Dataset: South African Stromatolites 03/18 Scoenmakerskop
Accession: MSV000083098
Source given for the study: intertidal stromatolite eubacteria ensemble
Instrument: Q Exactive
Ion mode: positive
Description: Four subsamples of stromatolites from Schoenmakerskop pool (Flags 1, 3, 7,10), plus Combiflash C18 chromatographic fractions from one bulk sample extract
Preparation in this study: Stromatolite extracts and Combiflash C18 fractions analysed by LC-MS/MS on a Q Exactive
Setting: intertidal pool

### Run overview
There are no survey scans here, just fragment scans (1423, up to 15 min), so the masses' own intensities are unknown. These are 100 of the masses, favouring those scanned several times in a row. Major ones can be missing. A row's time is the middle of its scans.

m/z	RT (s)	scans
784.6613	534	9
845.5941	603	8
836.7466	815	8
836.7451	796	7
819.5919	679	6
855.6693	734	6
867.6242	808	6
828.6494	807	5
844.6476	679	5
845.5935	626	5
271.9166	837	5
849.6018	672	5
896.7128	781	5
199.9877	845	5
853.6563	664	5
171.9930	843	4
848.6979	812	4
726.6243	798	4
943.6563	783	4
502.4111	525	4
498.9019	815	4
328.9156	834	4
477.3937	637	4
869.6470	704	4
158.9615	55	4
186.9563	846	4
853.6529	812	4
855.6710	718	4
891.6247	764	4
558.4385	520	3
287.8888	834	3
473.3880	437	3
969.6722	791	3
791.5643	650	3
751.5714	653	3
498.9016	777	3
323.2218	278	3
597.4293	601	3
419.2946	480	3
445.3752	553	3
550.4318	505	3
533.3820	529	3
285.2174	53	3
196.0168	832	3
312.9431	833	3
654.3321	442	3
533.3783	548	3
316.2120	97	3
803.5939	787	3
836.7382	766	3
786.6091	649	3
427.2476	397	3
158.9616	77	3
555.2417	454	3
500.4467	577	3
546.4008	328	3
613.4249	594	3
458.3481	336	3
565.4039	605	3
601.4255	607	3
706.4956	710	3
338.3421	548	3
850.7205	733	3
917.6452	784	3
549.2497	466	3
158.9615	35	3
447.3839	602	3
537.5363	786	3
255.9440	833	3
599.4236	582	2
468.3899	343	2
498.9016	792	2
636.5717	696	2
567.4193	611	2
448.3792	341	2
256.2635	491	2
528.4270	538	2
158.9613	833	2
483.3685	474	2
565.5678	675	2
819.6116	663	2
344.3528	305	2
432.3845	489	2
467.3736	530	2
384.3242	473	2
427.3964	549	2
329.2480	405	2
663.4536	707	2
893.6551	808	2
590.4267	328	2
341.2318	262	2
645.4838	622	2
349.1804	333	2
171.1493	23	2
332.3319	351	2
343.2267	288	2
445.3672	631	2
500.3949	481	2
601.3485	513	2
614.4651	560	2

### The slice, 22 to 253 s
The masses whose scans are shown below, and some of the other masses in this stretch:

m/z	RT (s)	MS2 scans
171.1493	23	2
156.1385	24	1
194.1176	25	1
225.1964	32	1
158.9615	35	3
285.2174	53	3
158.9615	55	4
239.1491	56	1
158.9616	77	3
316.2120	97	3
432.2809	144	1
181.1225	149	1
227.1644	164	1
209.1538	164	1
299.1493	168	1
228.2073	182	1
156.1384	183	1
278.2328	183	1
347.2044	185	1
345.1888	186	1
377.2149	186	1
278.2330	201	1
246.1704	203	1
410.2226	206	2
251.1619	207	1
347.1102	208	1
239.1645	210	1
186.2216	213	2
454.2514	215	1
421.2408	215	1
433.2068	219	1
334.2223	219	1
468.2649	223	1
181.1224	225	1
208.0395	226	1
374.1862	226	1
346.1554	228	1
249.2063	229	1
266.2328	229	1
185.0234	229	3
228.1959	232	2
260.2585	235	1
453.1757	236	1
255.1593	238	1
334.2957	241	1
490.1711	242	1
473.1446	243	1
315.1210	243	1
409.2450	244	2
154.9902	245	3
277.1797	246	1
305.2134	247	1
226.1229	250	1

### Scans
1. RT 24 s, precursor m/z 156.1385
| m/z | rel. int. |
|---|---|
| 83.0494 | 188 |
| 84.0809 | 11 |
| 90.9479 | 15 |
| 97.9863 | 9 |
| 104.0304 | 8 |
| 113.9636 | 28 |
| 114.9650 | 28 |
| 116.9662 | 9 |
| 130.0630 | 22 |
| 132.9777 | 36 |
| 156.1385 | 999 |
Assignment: The ion is C9H18NO+.
Fragment ions: 83.0494 = C5H7O+ (C4H11N lost) | 84.0809 = C5H10N+ (C4H8O lost) | 156.1385 = C9H18NO+ precursor

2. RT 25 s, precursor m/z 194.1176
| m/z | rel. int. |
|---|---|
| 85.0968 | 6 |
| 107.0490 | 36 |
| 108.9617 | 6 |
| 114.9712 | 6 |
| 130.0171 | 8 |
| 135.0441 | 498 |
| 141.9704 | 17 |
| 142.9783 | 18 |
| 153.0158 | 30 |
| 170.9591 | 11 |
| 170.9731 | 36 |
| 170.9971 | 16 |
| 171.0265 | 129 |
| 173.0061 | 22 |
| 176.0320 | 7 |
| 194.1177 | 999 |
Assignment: The ion is C11H16NO2+. This scan alone may not settle the call.
Fragment ions: 107.0490 = C7H7O+ (C4H9NO lost) | 135.0441 = C8H7O2+ (C3H9N lost) | 194.1177 = C11H16NO2+ precursor

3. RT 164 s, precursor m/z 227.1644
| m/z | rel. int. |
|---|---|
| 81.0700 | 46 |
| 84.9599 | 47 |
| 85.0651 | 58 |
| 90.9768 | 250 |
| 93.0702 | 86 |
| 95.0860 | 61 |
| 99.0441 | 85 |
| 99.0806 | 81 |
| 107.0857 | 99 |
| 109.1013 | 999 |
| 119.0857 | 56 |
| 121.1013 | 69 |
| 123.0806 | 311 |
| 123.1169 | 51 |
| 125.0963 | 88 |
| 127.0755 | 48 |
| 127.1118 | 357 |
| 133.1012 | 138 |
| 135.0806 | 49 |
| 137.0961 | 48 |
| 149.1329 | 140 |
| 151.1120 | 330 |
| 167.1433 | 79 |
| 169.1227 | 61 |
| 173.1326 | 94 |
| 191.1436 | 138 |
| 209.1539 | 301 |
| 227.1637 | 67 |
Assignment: C13H23O3+; most likely C13H22O3 as [M+H]+. No structure assigned.
Chance of each structure for C13H22O3 [M+H]+: 6,6-dimethyl-2,5,10-undecanetrione, CC(=O)CCCC(C)(C)C(=O)CCC(C)=O 0.14 | not listed 0.86
Fragment ions: 81.0700 = C6H9+ | 85.0651 = C5H9O+ | 93.0702 = C7H9+ | 95.0860 = C7H11+ | 99.0441 = C5H7O2+ | 99.0806 = C6H11O+ | 107.0857 = C8H11+ | 109.1013 = C8H13+ | 119.0857 = C9H11+ | 121.1013 = C9H13+ | 123.0806 = C8H11O+ | 123.1169 = C9H15+ | 125.0963 = C8H13O+ | 127.0755 = C7H11O2+ | 127.1118 = C8H15O+ | 133.1012 = C10H13+ | 137.0961 = C9H13O+ (C4H10O2 lost) | 149.1329 = C11H17+ (C2H6O3 lost) | 151.1120 = C10H15O+ (C3H8O2 lost) | 167.1433 = C11H19O+ (C2H4O2 lost) | 169.1227 = C10H17O2+ (C3H6O lost) | 173.1326 = C13H17+ (3 H2O lost) | 191.1436 = C13H19O+ (2 H2O lost) | 209.1539 = C13H21O2+ (H2O lost) | 227.1637 = C13H23O3+ precursor

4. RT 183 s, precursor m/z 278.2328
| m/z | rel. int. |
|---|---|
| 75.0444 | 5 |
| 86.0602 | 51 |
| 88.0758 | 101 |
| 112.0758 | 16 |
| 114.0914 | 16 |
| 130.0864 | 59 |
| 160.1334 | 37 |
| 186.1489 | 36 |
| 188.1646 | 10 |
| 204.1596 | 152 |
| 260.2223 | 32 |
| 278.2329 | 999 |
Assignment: C14H32NO4+; most likely C14H31NO4 as [M+H]+. No structure assigned.
Chance of each structure for C14H31NO4 [M+H]+: 1-butoxy-3-[(3-butoxy-2-hydroxypropyl)amino]propan-2-ol, CCCCOCC(O)CNCC(O)COCCCC 0.44 | not listed 0.56
Fragment ions: 86.0602 = C4H8NO+ | 88.0758 = C4H10NO+ | 112.0758 = C6H10NO+ | 114.0914 = C6H12NO+ | 130.0864 = C6H12NO2+ | 160.1334 = C8H18NO2+ | 188.1646 = C10H22NO2+ (C4H10O2 lost) | 204.1596 = C10H22NO3+ (C4H10O lost) | 260.2223 = C14H30NO3+ (H2O lost) | 278.2329 = C14H32NO4+ precursor

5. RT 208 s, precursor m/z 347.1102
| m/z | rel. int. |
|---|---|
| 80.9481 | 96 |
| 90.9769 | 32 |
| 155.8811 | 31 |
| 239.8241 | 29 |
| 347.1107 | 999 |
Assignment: Best ion formula, uncertain: C16H20NaO7+. Another ion of the same compound would help confirm this.

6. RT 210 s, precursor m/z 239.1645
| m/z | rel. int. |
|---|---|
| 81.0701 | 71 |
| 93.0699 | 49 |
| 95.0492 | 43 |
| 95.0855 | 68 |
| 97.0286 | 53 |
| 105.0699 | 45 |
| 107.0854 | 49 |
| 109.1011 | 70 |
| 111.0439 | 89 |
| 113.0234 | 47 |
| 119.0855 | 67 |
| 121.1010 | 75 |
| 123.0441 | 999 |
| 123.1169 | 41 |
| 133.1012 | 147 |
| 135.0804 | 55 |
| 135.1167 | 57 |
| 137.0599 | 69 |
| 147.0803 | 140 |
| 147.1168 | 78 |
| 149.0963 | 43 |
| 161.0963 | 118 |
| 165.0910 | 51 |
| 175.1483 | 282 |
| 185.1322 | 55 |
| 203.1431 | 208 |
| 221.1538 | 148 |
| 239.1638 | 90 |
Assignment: The ion is C14H23O3+.
Fragment ions: 81.0701 = C6H9+ | 93.0699 = C7H9+ | 95.0492 = C6H7O+ | 95.0855 = C7H11+ | 97.0286 = C5H5O2+ | 105.0699 = C8H9+ | 107.0854 = C8H11+ | 109.1011 = C8H13+ | 111.0439 = C6H7O2+ | 113.0234 = C5H5O3+ | 119.0855 = C9H11+ | 121.1010 = C9H13+ | 123.0441 = C7H7O2+ | 123.1169 = C9H15+ | 133.1012 = C10H13+ | 135.0804 = C9H11O+ | 135.1167 = C10H15+ | 137.0599 = C8H9O2+ | 147.1168 = C11H15+ (C3H8O3 lost) | 149.0963 = C10H13O+ (C4H10O2 lost) | 161.0963 = C11H13O+ | 165.0910 = C10H13O2+ (C4H10O lost) | 175.1483 = C13H19+ (CH2O2 + H2O lost) | 185.1322 = C14H17+ (3 H2O lost) | 203.1431 = C14H19O+ (2 H2O lost) | 221.1538 = C14H21O2+ (H2O lost) | 239.1638 = C14H23O3+ precursor

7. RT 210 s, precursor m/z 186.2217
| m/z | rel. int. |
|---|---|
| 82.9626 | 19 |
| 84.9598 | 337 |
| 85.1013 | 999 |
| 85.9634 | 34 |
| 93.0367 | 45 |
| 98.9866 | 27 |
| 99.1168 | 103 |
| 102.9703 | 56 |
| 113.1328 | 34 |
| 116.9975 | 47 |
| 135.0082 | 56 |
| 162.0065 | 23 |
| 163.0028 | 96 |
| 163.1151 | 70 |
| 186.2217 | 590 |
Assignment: The ion is C12H28N+.
Fragment ions: 85.1013 = C6H13+ | 99.1168 = C7H15+ (C5H13N lost) | 186.2217 = C12H28N+ precursor

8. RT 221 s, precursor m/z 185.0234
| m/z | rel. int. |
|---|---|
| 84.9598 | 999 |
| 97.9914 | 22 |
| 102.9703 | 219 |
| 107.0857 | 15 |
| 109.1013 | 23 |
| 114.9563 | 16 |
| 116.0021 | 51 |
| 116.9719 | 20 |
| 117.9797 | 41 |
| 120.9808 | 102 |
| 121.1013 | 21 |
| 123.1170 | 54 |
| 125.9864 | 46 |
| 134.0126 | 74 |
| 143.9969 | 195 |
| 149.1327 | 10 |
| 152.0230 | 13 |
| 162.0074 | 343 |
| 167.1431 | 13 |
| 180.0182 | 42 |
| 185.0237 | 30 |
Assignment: Probably not a sample metabolite as such: calcium adduct ion, CaC5H9N2O3+.

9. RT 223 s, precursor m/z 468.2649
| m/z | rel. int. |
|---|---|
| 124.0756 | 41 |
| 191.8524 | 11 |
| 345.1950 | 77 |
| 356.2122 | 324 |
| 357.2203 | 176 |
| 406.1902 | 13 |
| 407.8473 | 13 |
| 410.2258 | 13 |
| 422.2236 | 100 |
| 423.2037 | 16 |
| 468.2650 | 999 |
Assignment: Losses from the precursor: C2H6O to 422.2236. Formula candidates: C30H34N3O2+ 0.65. Top candidate: [M+H]+ of C30H33N3O2. If C30H34N3O2+: assigned product ions: 422.2236 C28H28N3O+, 356.2122 C24H26N3+, 345.1950 C23H25N2O+, 124.0756 C7H10NO+. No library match.

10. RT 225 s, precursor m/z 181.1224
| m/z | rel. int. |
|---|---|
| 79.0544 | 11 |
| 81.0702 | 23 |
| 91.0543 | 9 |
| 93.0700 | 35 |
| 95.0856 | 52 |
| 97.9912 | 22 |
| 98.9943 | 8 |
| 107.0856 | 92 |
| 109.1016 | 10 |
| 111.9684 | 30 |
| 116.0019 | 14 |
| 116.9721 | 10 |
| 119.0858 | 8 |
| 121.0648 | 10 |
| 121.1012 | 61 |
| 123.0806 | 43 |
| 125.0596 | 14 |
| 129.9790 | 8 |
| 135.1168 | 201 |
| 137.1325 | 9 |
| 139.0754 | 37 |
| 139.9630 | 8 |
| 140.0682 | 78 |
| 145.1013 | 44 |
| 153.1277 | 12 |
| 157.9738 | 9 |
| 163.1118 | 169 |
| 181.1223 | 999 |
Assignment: [M+H]+ of C11H16O2; best candidate, uncertain: Dihydroactinidiolide, CC1(C)CCCC2(C)OC(=O)C=C12. Class: Benzofurans.
Chance of each structure for C11H16O2 [M+H]+: Dihydroactinidiolide, CC1(C)CCCC2(C)OC(=O)C=C12 0.67 | not listed 0.33
Fragment ions: 79.0544 = C6H7+ | 81.0702 = C6H9+ | 91.0543 = C7H7+ (C4H10O2 lost) | 93.0700 = C7H9+ (C4H8O2 lost) | 95.0856 = C7H11+ (C4H6O2 lost) | 107.0856 = C8H11+ (C3H6O2 lost) | 109.1016 = C8H13+ (C3H4O2 lost) | 121.0648 = C8H9O+ (C3H8O lost) | 121.1012 = C9H13+ (C2H4O2 lost) | 123.0806 = C8H11O+ (C3H6O lost) | 125.0596 = C7H9O2+ (C4H8 lost) | 135.1168 = C10H15+ (CH2O2 lost) | 137.1325 = C10H17+ (CO2 lost) | 139.0754 = C8H11O2+ (C3H6 lost) | 145.1013 = C11H13+ (2 H2O lost) | 153.1277 = C10H17O+ (CO lost) | 163.1118 = C11H15O+ (H2O lost) | 181.1223 = C11H17O2+ precursor

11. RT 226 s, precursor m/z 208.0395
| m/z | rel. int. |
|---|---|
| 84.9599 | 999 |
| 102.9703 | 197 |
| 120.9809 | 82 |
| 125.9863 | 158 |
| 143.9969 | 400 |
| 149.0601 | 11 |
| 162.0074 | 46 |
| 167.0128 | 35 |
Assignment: Probably not a sample metabolite as such: calcium adduct ion, CaC7H10N3O2+.

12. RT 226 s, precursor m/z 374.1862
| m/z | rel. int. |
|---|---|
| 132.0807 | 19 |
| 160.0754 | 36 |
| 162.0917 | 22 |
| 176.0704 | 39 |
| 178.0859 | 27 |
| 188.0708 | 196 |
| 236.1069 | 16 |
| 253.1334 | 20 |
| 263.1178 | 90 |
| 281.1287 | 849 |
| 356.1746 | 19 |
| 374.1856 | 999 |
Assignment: C23H24N3O2+; most likely C23H23N3O2 as [M+H]+. No structure assigned.
Chance of each structure for C23H23N3O2 [M+H]+: CC1=C(C(=O)Nc2ccccc2)C(c2cccc(N)c2)C2=C(CCCC2=O)N1 (in silico) 0.07 | CC1=C(C(=O)Nc2ccccc2)C(c2ccc(N)cc2)C2=C(CCCC2=O)N1 (in silico) 0.03 | not listed 0.90
Fragment ions: 160.0754 = C10H10NO+ | 176.0704 = C10H10NO2+ | 188.0708 = C11H10NO2+ | 263.1178 = C17H15N2O+ | 281.1287 = C17H17N2O2+ (C6H7N lost) | 374.1856 = C23H24N3O2+ precursor

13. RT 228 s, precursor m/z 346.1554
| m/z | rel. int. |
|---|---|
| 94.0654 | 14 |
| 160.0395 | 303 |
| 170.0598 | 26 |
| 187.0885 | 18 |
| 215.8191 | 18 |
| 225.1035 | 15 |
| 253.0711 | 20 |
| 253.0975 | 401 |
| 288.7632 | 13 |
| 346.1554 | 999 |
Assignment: Best ion formula, uncertain: C21H20N3O2+.
Chance of each structure for C21H19N3O2 [M+H]+: O=C(Nc1ccccc1)N1CCc2c3n(c4ccccc24)C(=O)CCC31 0.11 | 2,6-dimethyl-3-N,5-N-diphenylpyridine-3,5-dicarboxamide, Cc1nc(C)c(C(=O)Nc2ccccc2)cc1C(=O)Nc1ccccc1 0.06 | not listed 0.83
Fragment ions: 160.0395 = C9H6NO2+ | 170.0598 = C11H8NO+ | 253.0975 = C15H13N2O2+ (C6H7N lost) | 346.1554 = C21H20N3O2+ precursor

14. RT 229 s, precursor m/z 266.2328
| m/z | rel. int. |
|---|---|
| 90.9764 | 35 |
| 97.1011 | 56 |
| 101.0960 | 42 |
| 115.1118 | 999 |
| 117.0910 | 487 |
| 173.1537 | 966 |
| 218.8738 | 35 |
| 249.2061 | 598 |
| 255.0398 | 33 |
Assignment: [M+NH4]+ of C13H28O4; best candidate, uncertain: Tri(propylene glycol) butyl ether, CCCCOCC(C)OCC(C)OCC(C)O.
Chance of each structure for C13H28O4 [M+NH4]+: Tri(propylene glycol) butyl ether, CCCCOCC(C)OCC(C)OCC(C)O 0.58 | 3-[3-(3-butoxypropoxy)propoxy]propan-1-ol, CCCCOCCCOCCCOCCCO 0.08 | not listed 0.34
Fragment ions: 97.1011 = C7H13+ | 101.0960 = C6H13O+ | 115.1118 = C7H15O+ | 117.0910 = C6H13O2+ | 173.1537 = C10H21O2+ | 249.2061 = C13H29O4+ (NH3 lost)

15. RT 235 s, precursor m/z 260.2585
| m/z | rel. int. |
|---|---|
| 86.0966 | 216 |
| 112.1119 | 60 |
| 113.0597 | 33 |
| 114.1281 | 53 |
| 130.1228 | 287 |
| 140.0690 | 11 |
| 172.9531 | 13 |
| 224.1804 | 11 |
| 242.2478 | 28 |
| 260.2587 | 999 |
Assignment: C15H34NO2+; most likely C15H33NO2 as [M+H]+. No structure assigned.
Chance of each structure for C15H33NO2 [M+H]+: 1-(2-methylpropylamino)-3-octoxypropan-2-ol, CCCCCCCCOCC(O)CNCC(C)C 0.16 | 1-(butylamino)-3-octoxypropan-2-ol, CCCCCCCCOCC(O)CNCCCC 0.07 | 1-(diethylamino)-3-octoxypropan-2-ol, CCCCCCCCOCC(O)CN(CC)CC 0.07 | 1-(butylamino)-3-(2-ethylhexoxy)propan-2-ol, CCCCNCC(O)COCC(CC)CCCC 0.05 | not listed 0.65
Fragment ions: 86.0966 = C5H12N+ | 112.1119 = C7H14N+ | 114.1281 = C7H16N+ | 130.1228 = C7H16NO+ | 242.2478 = C15H32NO+ (H2O lost) | 260.2587 = C15H34NO2+ precursor

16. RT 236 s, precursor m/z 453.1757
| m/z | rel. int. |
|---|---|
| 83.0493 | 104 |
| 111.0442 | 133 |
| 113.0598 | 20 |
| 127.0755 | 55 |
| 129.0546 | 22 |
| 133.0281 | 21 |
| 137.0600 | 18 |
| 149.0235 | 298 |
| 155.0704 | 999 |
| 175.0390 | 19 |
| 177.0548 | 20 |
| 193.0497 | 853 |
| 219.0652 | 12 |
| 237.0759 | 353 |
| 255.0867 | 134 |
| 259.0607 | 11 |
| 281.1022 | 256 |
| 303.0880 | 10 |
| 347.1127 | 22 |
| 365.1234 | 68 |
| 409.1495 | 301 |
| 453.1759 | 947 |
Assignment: Tentatively O=C1CCCCC(=O)OCCOCCOC(=O)c2cccc(c2)C(=O)OCCOCCO1 or a related isomer (C22H28O10, [M+H]+).
Fragment ions: 83.0493 = C5H7O+ | 111.0442 = C6H7O2+ | 127.0755 = C7H11O2+ | 149.0235 = C8H5O3+ | 155.0704 = C8H11O3+ | 193.0497 = C10H9O4+ | 237.0759 = C12H13O5+ | 255.0867 = C12H15O6+ | 281.1022 = C14H17O6+ | 365.1234 = C18H21O8+ (C4H8O2 lost) | 409.1495 = C20H25O9+ (C2H4O lost) | 453.1759 = C22H29O10+ precursor

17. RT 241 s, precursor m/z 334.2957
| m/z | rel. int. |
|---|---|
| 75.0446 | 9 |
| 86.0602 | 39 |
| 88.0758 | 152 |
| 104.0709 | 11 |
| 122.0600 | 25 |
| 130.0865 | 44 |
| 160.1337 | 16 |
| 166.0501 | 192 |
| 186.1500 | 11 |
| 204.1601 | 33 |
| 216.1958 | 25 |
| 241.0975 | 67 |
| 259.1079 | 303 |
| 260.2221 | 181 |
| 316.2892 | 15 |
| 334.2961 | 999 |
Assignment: C18H40NO4+; most likely C18H39NO4 as [M+H]+. No structure assigned.

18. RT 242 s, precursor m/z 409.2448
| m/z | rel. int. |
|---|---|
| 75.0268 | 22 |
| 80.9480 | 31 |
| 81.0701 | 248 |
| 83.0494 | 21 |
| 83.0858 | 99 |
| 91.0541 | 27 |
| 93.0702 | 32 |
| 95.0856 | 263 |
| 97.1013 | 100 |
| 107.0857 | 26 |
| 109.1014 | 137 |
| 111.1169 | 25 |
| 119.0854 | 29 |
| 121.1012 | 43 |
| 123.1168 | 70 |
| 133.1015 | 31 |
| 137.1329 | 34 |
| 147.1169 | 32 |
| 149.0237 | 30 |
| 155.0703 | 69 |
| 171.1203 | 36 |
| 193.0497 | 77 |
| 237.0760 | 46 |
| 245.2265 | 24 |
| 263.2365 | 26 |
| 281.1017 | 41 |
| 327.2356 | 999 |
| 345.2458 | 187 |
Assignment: Small ions: 155.0703 C8H11O3+, 123.1168 C9H15+, 109.1014 C8H13+, 97.1013 C7H13+, 95.0856 C7H11+, 83.0858 C6H11+, 81.0701 C6H9+. No confident formula. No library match.

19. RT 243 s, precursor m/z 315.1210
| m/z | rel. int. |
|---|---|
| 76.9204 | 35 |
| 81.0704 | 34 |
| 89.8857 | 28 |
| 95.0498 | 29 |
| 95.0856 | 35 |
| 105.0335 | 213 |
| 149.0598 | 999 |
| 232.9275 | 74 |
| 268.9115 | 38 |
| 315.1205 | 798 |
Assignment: Formula candidates: C11H24O8P+ 0.35; C16H20NaO5+ 0.13. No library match.

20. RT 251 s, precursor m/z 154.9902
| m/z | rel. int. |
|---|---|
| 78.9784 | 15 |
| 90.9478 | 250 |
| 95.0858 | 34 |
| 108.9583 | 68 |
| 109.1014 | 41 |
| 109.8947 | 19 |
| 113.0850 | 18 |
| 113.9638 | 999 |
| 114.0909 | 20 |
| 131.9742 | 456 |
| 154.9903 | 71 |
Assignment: Probably not a sample metabolite as such: iron adduct ion, FeC4H7N2O+.

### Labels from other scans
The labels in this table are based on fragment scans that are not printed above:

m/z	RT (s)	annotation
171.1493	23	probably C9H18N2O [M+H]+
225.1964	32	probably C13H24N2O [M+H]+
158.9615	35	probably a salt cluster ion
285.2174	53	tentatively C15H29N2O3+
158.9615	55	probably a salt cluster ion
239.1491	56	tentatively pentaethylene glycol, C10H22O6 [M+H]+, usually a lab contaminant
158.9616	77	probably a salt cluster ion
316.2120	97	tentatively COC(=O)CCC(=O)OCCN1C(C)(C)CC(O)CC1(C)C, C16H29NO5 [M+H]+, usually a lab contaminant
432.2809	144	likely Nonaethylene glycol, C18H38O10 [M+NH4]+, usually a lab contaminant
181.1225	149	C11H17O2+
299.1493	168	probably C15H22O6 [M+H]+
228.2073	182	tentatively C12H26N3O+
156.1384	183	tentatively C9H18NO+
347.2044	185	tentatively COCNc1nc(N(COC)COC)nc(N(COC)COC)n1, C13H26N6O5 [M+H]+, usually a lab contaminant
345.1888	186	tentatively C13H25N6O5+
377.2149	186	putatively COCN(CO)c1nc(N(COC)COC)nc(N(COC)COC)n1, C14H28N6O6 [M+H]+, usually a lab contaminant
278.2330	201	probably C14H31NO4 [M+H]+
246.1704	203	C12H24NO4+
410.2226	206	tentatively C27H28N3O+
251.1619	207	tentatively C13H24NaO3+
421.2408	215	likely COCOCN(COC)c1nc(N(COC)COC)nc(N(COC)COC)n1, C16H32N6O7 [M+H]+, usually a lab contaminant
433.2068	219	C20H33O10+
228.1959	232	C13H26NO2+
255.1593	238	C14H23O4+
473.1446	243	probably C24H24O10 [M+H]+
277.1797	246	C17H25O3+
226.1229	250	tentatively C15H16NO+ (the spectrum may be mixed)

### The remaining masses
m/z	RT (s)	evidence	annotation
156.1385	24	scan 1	C9H18NO+
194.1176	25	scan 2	probably C11H16NO2+
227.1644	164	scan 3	probably C13H22O3 [M+H]+
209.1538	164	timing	probably [M+H-H2O]+ of the molecule that gives 227.1644 (C13H22O3)
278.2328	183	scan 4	probably C14H31NO4 [M+H]+
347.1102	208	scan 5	tentatively C16H20NaO7+
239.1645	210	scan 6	C14H23O3+
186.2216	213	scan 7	C12H28N+
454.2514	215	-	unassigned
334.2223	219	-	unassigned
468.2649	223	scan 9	unassigned
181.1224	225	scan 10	tentatively Dihydroactinidiolide, C11H16O2 [M+H]+
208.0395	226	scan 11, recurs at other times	probably a calcium adduct ion (perhaps background, or a peak's tail)
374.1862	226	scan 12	probably C23H23N3O2 [M+H]+
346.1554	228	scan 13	tentatively C21H20N3O2+
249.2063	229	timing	probably [M+H]+ of the molecule that gives 266.2328 (tentatively Tri(propylene glycol) butyl ether), usually a lab contaminant
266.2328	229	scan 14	tentatively Tri(propylene glycol) butyl ether, C13H28O4 [M+NH4]+, usually a lab contaminant
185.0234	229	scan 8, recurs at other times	probably a calcium adduct ion (perhaps background, or a peak's tail)
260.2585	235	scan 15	probably C15H33NO2 [M+H]+
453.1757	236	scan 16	tentatively O=C1CCCCC(=O)OCCOCCOC(=O)c2cccc(c2)C(=O)OCCOCCO1 or an isomer, C22H28O10 [M+H]+, usually a lab contaminant
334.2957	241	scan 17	probably C18H39NO4 [M+H]+
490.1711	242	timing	probably [M+NH4]+ of the molecule that gives 473.1446 (C24H24O10)
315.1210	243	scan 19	unassigned
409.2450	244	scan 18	unassigned
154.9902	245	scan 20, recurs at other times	probably an iron adduct ion (perhaps background, or a peak's tail)
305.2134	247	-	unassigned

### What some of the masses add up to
- At 164 s, 2 masses probably come from one molecule, C13H22O3: 227.1644 [M+H]+ and 209.1538 [M+H-H2O]+.
- At 229 s, 2 masses probably come from one molecule, tentatively Tri(propylene glycol) butyl ether (C13H28O4), usually a lab contaminant: 266.2328 [M+NH4]+ and 249.2063 [M+H]+.
- At 243 s, 2 masses probably come from one molecule, C24H24O10: 473.1446 [M+H]+ and 490.1711 [M+NH4]+.